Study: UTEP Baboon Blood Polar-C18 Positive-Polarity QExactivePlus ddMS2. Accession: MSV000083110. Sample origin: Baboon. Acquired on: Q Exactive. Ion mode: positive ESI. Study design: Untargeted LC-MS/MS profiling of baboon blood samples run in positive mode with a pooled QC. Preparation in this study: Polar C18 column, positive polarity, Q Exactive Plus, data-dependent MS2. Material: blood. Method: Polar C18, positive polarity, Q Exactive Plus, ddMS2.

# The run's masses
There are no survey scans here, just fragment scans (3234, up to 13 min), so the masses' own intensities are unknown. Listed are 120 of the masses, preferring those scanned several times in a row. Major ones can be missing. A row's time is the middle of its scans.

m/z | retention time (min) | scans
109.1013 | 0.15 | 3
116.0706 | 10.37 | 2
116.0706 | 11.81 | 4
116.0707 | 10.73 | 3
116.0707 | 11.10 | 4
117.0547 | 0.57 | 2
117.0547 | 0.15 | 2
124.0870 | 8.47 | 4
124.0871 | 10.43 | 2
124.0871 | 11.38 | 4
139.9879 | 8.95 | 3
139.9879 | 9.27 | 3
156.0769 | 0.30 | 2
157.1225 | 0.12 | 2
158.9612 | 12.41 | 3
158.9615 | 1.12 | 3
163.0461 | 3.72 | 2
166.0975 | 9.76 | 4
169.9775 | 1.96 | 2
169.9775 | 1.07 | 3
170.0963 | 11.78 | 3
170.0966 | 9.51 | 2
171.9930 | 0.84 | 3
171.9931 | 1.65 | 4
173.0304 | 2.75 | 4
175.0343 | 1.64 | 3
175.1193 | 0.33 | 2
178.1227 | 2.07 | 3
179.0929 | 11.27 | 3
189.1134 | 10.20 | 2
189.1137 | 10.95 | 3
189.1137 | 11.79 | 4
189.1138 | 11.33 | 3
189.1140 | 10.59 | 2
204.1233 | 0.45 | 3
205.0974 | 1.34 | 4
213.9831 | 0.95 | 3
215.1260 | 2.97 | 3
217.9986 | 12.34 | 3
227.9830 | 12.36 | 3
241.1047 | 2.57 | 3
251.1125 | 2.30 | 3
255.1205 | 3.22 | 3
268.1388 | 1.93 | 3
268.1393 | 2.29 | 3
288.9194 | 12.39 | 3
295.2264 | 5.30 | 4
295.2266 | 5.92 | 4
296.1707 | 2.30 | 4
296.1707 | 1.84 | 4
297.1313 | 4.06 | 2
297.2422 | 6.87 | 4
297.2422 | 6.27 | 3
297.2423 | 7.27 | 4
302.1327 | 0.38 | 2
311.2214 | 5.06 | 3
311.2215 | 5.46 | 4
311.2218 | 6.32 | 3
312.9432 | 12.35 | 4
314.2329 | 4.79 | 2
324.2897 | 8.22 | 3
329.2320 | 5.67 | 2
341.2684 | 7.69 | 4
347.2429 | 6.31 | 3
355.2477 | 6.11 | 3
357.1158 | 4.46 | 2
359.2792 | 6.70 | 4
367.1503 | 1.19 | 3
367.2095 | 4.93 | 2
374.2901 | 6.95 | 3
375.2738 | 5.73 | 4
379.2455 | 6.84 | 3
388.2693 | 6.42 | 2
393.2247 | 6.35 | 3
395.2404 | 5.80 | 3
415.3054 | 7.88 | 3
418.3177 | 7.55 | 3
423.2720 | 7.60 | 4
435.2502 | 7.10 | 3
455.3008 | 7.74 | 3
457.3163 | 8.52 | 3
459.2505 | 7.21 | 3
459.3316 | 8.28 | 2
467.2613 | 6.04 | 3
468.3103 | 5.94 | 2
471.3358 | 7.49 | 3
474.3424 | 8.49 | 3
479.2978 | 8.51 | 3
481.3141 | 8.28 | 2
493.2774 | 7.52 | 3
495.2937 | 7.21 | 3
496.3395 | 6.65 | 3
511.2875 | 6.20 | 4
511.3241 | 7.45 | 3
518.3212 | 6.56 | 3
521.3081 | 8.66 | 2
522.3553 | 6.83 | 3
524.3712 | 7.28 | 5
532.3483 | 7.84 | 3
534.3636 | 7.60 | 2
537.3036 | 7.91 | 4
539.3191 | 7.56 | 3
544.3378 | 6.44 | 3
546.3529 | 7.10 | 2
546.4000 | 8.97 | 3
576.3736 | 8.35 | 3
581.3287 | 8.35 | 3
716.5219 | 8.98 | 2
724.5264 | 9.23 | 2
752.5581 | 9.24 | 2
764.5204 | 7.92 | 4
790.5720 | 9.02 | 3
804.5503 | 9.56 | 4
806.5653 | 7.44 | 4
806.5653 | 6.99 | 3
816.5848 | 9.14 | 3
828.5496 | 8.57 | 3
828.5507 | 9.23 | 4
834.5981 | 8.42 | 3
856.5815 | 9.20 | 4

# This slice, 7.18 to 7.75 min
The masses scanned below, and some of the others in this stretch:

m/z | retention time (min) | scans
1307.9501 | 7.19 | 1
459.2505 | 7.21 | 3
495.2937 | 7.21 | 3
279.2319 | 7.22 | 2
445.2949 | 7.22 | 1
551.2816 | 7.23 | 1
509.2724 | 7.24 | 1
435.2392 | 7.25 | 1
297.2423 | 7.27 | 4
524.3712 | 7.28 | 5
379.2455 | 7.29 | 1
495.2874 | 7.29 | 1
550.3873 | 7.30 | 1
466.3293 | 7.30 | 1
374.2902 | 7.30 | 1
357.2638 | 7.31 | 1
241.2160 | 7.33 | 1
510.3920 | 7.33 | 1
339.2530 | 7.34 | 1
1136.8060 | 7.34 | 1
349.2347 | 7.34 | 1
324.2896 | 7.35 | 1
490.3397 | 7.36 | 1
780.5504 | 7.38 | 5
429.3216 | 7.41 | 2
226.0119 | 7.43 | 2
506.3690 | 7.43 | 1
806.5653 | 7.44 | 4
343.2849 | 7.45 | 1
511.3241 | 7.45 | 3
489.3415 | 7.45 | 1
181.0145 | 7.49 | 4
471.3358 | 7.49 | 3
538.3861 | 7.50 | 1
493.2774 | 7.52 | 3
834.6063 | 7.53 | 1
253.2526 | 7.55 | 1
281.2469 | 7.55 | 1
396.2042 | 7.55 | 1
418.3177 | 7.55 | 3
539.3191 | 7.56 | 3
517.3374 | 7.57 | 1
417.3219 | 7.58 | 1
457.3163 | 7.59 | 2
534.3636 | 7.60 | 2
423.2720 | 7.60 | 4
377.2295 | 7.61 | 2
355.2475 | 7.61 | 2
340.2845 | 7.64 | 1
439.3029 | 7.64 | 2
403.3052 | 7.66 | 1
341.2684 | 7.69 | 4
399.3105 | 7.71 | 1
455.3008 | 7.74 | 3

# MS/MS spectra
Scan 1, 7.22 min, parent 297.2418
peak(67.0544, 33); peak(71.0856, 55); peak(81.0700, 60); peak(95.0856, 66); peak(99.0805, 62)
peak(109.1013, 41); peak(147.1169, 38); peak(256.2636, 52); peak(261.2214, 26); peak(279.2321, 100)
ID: Peaks explained: 279.2321 C18H31O2+, 99.0805 C6H11O+, 95.0856 C7H11+. The ion is C18H33O3+.

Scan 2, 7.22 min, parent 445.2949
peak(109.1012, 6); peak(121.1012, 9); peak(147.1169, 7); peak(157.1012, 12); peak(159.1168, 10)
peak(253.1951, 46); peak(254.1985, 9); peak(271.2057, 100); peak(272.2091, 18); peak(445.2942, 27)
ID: Assigned product ions: 271.2057 C19H27O+, 253.1951 C19H25+. The ion is C27H41O5+. Likely class: Steroids and steroid derivatives.

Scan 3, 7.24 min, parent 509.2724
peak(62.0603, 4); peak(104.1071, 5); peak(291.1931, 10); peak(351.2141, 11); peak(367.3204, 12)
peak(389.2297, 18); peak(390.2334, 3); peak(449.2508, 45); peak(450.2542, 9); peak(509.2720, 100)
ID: Assigned product ions: 449.2508 C23H38NaO7+, 389.2297 C21H34NaO5+, 351.2141 C18H32NaO5+. C25H42NaO9+; most likely C25H42O9 as [M+Na]+. No structure assigned.

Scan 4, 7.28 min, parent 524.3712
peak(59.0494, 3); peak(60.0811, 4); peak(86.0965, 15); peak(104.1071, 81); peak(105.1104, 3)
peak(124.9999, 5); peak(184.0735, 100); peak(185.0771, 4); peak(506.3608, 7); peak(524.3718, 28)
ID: Peaks explained: 506.3608 C26H53NO6P+, 184.0735 C5H15NO4P+, 104.1071 C5H14NO+, 86.0965 C5H12N+. Level 3: LPC 18:0 | C26H54NO7P | [M+H]+.

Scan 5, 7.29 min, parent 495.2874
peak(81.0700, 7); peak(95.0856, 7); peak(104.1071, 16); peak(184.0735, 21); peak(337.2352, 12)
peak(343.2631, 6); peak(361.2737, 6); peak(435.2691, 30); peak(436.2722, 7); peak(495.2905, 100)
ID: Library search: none. No confident formula. By mass alone: 104.1071 C5H14NO+, 95.0856 C7H11+, 81.0700 C6H9+.

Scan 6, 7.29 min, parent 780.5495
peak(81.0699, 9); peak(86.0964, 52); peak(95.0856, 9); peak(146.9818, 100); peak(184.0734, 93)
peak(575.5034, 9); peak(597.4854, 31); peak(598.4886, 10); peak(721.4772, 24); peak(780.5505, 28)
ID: Assigned product ions: 721.4772 C39H71NaO8P+, 146.9818 C2H5NaO4P+, 86.0964 C5H12N+. The ion is C42H80NNaO8P+.

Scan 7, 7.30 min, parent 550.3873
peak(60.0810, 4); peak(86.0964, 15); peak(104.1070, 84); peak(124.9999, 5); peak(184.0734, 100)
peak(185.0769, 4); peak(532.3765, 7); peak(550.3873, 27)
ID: Fragments: 532.3765 C28H55NO6P+, 184.0734 C5H15NO4P+, 124.9999 C2H6O4P+, 104.1070 C5H14NO+, 86.0964 C5H12N+, 60.0810 C3H10N+. Lipid: LPC 20:1 (C28H56NO7P, [M+H]+).

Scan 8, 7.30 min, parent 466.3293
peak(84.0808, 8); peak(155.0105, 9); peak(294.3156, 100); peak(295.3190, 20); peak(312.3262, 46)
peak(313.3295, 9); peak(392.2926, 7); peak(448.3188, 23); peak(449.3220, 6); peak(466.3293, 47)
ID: Assigned product ions: 312.3262 C20H42NO+, 294.3156 C20H40N+. C23H49NO6P+; most likely C23H48NO6P as [M+H]+. No structure assigned. Likely class: Glycerophospholipids.
Chance of each structure for C23H48NO6P [M+H]+: 0.09 CCCCCCCCC=CCCCCCCCCNCCOP(=O)(O)OCC(O)CO (in silico) | 0.91 other

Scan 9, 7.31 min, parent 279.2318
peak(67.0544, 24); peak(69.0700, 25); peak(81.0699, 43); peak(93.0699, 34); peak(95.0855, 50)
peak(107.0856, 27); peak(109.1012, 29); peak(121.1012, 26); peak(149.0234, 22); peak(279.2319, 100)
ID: Assigned ions: 95.0855 C7H11+, 81.0699 C6H9+. The ion is C18H31O2+. Likely class: Fatty Acyls.

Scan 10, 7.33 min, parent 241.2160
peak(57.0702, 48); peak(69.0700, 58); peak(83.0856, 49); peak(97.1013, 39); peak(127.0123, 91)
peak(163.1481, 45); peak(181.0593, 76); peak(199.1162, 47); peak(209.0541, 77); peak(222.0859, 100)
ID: Fragments: 163.1481 C12H19+, 97.1013 C7H13+, 83.0856 C6H11+, 69.0700 C5H9+, 57.0702 C4H9+. The ion is C15H29O2+.
Chance of each structure for C15H30O3 [M+H-H2O]+: 0.05 15-hydroxypentadecanoate, O=C(O)CCCCCCCCCCCCCCO | 0.95 other

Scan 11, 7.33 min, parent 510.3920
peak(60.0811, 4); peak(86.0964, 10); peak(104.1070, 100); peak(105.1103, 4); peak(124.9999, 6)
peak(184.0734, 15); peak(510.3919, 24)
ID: Fragments: 184.0734 C5H15NO4P+, 124.9999 C2H6O4P+, 104.1070 C5H14NO+, 86.0964 C5H12N+. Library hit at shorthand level: LPC O-18:0 | C26H56NO6P | [M+H]+.

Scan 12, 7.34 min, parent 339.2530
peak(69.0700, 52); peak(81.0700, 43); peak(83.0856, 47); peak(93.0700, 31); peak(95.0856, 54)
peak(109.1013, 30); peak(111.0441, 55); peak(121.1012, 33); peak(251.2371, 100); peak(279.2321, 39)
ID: Peaks explained: 111.0441 C6H7O2+, 95.0856 C7H11+, 69.0700 C5H9+. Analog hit: MG 16:1 | [M+H-H2O]+ | delta +27.9949 | +CO. That gives C20H35O4+. The link is tentative.

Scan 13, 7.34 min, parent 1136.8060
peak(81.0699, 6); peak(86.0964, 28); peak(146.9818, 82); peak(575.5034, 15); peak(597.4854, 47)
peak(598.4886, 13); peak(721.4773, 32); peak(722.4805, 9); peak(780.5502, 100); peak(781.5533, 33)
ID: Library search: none. No confident formula. By mass alone: 86.0964 C5H12N+, 81.0699 C6H9+.

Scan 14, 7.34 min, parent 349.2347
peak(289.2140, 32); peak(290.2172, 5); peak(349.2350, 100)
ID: Ion formula probably C19H34NaO4+.
Chance of each structure for C19H34O4 [M+Na]+: 0.07 CCC=CC(CC)CC1(C)CC(CC)C(CCOC(C)=O)OO1 | 0.06 CCC(=O)CC(CC)(CCCC(CC)C1OC1CC)OC(C)=O (in silico) | 0.04 methyl 16-acetyloxyhexadec-9-enoate, COC(=O)CCCCCCCC=CCCCCCCOC(C)=O | 0.03 CCC(=O)CC(CC)(CCCC(C=CCCO)CC)OC(C)=O (in silico) | 0.80 other

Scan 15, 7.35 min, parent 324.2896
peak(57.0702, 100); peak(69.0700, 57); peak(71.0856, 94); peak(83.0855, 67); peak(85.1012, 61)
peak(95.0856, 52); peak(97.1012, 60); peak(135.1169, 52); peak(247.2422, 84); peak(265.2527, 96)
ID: Fragments: 265.2527 C18H33O+, 71.0856 C5H11+, 57.0702 C4H9+. The ion is C20H38NO2+.

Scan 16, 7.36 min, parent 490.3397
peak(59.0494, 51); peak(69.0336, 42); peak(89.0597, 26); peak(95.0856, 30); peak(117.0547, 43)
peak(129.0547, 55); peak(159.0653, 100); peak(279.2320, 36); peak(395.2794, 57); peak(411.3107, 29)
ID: Fragments: 395.2794 C23H39O5+, 159.0653 C7H11O4+, 129.0547 C6H9O3+, 117.0547 C5H9O3+, 69.0336 C4H5O+, 59.0494 C3H7O+. C25H48NO8+; most likely C25H44O8 as [M+NH4]+. No structure assigned.

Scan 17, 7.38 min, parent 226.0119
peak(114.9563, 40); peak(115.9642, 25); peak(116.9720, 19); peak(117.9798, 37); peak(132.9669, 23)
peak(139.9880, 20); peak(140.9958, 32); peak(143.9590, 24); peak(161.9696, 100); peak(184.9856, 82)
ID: Likely inorganic or metal-containing ion.

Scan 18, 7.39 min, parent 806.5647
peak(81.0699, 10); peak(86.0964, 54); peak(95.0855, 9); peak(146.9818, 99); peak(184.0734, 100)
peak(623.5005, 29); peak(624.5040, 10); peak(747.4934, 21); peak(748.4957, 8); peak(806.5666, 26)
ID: Fragment formulas: 747.4934 C41H73NaO8P+, 146.9818 C2H5NaO4P+, 95.0855 C7H11+, 86.0964 C5H12N+, 81.0699 C6H9+. Ion formula probably C44H82NNaO8P+. Likely class: Glycerophospholipids.

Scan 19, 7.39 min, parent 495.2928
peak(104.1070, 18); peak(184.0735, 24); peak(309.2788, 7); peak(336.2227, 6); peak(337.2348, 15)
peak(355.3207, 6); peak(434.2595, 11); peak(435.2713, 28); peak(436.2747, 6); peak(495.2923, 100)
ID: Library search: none. No confident formula. Precursor loses C2H4O2 to 435.2713. By mass alone: 104.1070 C5H14NO+.

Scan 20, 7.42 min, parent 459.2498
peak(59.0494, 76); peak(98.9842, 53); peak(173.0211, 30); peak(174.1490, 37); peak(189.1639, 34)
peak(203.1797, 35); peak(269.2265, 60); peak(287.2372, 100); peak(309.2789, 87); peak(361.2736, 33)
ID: Peaks explained: 309.2789 C20H37O2+, 287.2372 C20H31O+, 269.2265 C20H29+, 59.0494 C3H7O+. Tentatively the lipid LPA 20:4 (C23H39O7P, [M+H]+).

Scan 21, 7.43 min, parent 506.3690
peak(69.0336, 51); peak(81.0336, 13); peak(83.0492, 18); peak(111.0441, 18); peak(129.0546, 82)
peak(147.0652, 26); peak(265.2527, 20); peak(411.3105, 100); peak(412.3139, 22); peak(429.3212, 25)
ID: Assigned product ions: 429.3212 C24H45O6+, 411.3105 C24H43O5+, 265.2527 C18H33O+, 147.0652 C6H11O4+, 129.0546 C6H9O3+, 69.0336 C4H5O+. C26H52NO8+; most likely C26H48O8 as [M+NH4]+. No structure assigned.

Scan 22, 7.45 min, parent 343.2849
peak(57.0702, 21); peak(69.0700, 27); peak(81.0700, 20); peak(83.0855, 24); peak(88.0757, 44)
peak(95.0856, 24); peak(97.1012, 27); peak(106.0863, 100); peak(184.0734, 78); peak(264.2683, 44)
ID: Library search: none. No confident formula. By mass alone: 106.0863 C4H12NO2+, 97.1012 C7H13+, 88.0757 C4H10NO+, 83.0855 C6H11+, 69.0700 C5H9+.

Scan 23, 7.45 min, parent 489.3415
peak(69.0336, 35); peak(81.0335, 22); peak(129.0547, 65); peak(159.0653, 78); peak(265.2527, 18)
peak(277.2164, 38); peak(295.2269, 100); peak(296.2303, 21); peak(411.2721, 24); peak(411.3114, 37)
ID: Comes out with scan 21, and together they fit one molecule, C26H48O8, as [M+NH4]+ there and [M+H]+ here. The ion is then C26H49O8+.

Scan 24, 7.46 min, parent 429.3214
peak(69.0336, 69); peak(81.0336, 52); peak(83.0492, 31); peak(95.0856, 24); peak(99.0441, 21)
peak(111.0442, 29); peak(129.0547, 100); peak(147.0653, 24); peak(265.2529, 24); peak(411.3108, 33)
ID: Fragments: 411.3108 C24H43O5+, 129.0547 C6H9O3+, 111.0442 C6H7O2+, 83.0492 C5H7O+, 81.0336 C5H5O+, 69.0336 C4H5O+. The ion is C24H45O6+. Likely class: Fatty Acyls.

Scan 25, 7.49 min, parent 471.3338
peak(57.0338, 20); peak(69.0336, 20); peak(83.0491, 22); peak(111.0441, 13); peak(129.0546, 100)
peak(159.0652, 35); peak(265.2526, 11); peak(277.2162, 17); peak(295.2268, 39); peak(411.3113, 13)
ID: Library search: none. No confident formula. By mass alone: 129.0546 C6H9O3+, 111.0441 C6H7O2+, 83.0491 C5H7O+, 69.0336 C4H5O+, 57.0338 C3H5O+.

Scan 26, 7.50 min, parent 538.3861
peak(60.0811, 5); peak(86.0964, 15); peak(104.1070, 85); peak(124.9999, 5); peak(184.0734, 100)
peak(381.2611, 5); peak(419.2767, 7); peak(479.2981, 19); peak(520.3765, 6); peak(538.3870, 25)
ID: Peaks explained: 520.3765 C27H55NO6P+, 184.0734 C5H15NO4P+, 124.9999 C2H6O4P+, 104.1070 C5H14NO+, 86.0964 C5H12N+, 60.0811 C3H10N+. LPC 19:0, C27H56NO7P, [M+H]+; lysophosphatidylcholine by its class-specific fragments.

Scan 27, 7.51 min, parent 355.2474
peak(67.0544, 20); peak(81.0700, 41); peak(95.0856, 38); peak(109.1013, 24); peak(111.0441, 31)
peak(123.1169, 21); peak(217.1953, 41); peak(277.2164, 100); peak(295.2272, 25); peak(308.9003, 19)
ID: Fragments: 277.2164 C18H29O2+, 217.1953 C16H25+, 95.0856 C7H11+, 81.0700 C6H9+. The ion is C20H35O5+.

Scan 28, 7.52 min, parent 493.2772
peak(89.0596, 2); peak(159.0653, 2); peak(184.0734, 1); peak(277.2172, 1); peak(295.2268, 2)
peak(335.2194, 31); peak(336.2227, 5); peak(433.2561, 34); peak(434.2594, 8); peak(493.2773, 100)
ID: Fragment formulas: 433.2561 C23H38NaO6+, 335.2194 C18H32NaO4+. C25H42NaO8+; most likely C25H42O8 as [M+Na]+. No structure assigned. Likely class: Glycerolipids.

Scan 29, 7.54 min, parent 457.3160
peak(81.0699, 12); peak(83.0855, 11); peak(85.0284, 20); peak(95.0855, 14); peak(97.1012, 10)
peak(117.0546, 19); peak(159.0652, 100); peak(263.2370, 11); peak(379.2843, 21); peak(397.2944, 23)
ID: Assigned ions: 397.2944 C23H41O5+, 379.2843 C23H39O4+, 159.0652 C7H11O4+, 85.0284 C4H5O2+. Ion formula probably C25H45O7+.

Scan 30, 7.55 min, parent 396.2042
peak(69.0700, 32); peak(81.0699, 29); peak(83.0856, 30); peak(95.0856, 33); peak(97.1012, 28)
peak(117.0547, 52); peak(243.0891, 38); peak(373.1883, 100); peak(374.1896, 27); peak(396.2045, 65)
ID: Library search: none. No confident formula. By mass alone: 117.0547 C5H9O3+, 95.0856 C7H11+, 83.0856 C6H11+, 81.0699 C6H9+, 69.0700 C5H9+.

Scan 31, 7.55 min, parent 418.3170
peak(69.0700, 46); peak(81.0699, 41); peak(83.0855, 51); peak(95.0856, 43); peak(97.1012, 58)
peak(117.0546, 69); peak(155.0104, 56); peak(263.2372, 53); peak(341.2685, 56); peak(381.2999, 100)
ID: Peaks explained: 117.0546 C5H9O3+, 97.1012 C7H13+. C22H44NO6+; most likely C22H40O6 as [M+NH4]+. No structure assigned.
Chance of each structure for C22H40O6 [M+NH4]+: 0.15 9,10-diacetyloxyoctadecanoic acid, CCCCCCCCC(OC(C)=O)C(CCCCCCCC(=O)O)OC(C)=O | 0.03 CCCCCCCCCCCCCCCC(OC(C)=O)C(OC(C)=O)C(=O)O (in silico) | 0.82 other

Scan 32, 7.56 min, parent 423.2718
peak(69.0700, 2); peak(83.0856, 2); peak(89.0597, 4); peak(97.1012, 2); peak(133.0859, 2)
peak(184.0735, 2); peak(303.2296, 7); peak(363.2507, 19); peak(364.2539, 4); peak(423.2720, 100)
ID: Appears at about the same time as scan 31, and the two masses fit one molecule, C22H40O6, as [M+NH4]+ there and [M+Na]+ here. So this ion is probably C22H40NaO6+.
Chance of each structure for C22H40O6 [M+Na]+: 0.11 9,10-diacetyloxyoctadecanoic acid, CCCCCCCCC(OC(C)=O)C(CCCCCCCC(=O)O)OC(C)=O | 0.04 CCCCCCCCCCCC(CCCC(CC(=O)O)OC(C)=O)OC(C)=O (in silico) | 0.85 other

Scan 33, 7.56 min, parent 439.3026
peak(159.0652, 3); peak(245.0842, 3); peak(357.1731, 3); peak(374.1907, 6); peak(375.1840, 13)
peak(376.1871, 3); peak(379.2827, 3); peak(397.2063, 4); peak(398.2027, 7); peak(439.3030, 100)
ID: The ion is C23H44NaO6+. This scan alone may not settle the call.

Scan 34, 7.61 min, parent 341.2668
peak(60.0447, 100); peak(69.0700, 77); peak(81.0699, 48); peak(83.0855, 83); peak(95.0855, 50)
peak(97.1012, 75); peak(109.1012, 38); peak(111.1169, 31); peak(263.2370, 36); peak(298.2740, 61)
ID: Fragment formulas: 97.1012 C7H13+, 83.0855 C6H11+, 69.0700 C5H9+. The ion is C20H37O4+.

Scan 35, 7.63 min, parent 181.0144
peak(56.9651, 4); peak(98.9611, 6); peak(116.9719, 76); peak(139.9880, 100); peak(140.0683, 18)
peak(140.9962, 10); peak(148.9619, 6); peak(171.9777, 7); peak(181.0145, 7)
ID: Likely inorganic or metal-containing ion.

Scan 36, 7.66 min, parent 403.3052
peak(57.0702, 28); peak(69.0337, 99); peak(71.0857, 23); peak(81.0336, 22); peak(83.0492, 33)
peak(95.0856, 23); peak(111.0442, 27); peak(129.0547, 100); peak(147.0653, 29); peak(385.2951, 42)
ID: Assigned ions: 385.2951 C22H41O5+, 129.0547 C6H9O3+, 83.0492 C5H7O+, 69.0337 C4H5O+. [M+H]+ of C22H42O6; a weak lead is Span 40, CCCCCCCCCCCCCCCC(=O)OCC(O)C1OCC(O)C1O or something close to it. Likely class: Fatty Acyls.

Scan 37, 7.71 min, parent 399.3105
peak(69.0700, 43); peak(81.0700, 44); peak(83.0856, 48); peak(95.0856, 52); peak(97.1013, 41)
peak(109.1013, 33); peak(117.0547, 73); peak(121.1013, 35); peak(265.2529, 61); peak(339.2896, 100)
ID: Assigned ions: 339.2896 C21H39O3+, 265.2529 C18H33O+, 117.0547 C5H9O3+. Ion formula probably C23H43O5+.

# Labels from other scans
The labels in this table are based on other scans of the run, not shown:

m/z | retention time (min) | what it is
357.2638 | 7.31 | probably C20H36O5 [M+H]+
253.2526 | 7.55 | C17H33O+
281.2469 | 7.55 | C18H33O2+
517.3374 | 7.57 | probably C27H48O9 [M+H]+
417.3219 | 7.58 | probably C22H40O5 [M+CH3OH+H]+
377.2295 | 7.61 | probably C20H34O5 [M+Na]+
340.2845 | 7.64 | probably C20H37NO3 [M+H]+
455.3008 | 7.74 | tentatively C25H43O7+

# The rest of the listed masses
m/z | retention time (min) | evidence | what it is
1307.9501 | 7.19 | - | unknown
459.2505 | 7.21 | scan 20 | tentatively LPA 20:4, C23H39O7P [M+H]+
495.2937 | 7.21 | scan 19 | unknown
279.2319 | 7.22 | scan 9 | C18H31O2+
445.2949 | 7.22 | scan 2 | C27H41O5+
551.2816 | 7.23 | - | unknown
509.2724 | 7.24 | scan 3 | probably C25H42O9 [M+Na]+
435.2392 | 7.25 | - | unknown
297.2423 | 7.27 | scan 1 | C18H33O3+
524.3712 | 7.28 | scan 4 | LPC 18:0, C26H54NO7P [M+H]+
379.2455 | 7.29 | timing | probably [M+Na]+ of the molecule that gives 357.2638 (C20H36O5)
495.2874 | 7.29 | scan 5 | unknown
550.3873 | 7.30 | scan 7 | LPC 20:1, C28H56NO7P [M+H]+
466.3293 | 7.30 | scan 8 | probably C23H48NO6P [M+H]+
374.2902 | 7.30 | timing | probably [M+NH4]+ of the molecule that gives 357.2638 (C20H36O5)
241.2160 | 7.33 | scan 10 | C15H29O2+
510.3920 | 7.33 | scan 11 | putatively LPC O-18:0, C26H56NO6P [M+H]+
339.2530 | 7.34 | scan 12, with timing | probably [M+H-H2O]+ of the molecule that gives 357.2638 (C20H36O5)
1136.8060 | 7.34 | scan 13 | unknown
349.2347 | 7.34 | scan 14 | tentatively C19H34NaO4+
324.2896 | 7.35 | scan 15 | C20H38NO2+
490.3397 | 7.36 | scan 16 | probably C25H44O8 [M+NH4]+
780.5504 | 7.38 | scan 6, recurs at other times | C42H80NNaO8P+ (perhaps background, or a peak's tail)
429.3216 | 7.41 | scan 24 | C24H45O6+
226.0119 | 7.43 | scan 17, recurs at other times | probably an inorganic or metal-containing ion (perhaps background, or a peak's tail)
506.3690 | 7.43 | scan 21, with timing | probably [M+NH4]+ of the molecule that gives 489.3415 (C26H48O8)
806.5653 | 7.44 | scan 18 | tentatively C44H82NNaO8P+
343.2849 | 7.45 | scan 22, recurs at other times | unknown (perhaps background, or a peak's tail)
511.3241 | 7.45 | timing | probably [M+Na]+ of the molecule that gives 489.3415 (C26H48O8)
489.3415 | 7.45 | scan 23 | probably C26H48O8 [M+H]+
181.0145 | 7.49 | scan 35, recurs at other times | probably an inorganic or metal-containing ion (perhaps background, or a peak's tail)
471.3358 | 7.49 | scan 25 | unknown
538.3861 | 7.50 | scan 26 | LPC 19:0, C27H56NO7P [M+H]+
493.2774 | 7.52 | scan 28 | probably C25H42O8 [M+Na]+
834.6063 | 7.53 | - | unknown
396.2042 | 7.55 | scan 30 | unknown
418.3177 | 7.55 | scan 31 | probably C22H40O6 [M+NH4]+
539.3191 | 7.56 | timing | probably [M+Na]+ of the molecule that gives 517.3374 (C27H48O9)
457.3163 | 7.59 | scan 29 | tentatively C25H45O7+
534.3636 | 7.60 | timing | probably [M+NH4]+ of the molecule that gives 517.3374 (C27H48O9)
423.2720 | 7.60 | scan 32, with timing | probably [M+Na]+ of the molecule that gives 418.3177 (C22H40O6)
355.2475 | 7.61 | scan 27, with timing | probably [M+H]+ of the molecule that gives 377.2295 (C20H34O5)
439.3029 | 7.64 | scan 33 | probably C23H44NaO6+
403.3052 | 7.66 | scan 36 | tentatively Span 40 or an isomer, C22H42O6 [M+H]+, usually a lab contaminant
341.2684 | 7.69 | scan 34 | C20H37O4+
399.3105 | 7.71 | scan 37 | tentatively C23H43O5+

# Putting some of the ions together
- At 7.31 min, 4 masses probably come from one molecule, C20H36O5: 357.2638 [M+H]+, 379.2455 [M+Na]+, 374.2902 [M+NH4]+ and 339.2530 [M+H-H2O]+.
- At 7.45 min, 3 masses probably come from one molecule, C26H48O8: 489.3415 [M+H]+, 511.3241 [M+Na]+ and 506.3690 [M+NH4]+.
- At 7.55 min, 2 masses probably come from one molecule, C22H40O6: 418.3177 [M+NH4]+ and 423.2720 [M+Na]+.
- At 7.57 min, 3 masses probably come from one molecule, C27H48O9: 517.3374 [M+H]+, 539.3191 [M+Na]+ and 534.3636 [M+NH4]+.
- At 7.61 min, 2 masses probably come from one molecule, C20H34O5: 377.2295 [M+Na]+ and 355.2475 [M+H]+.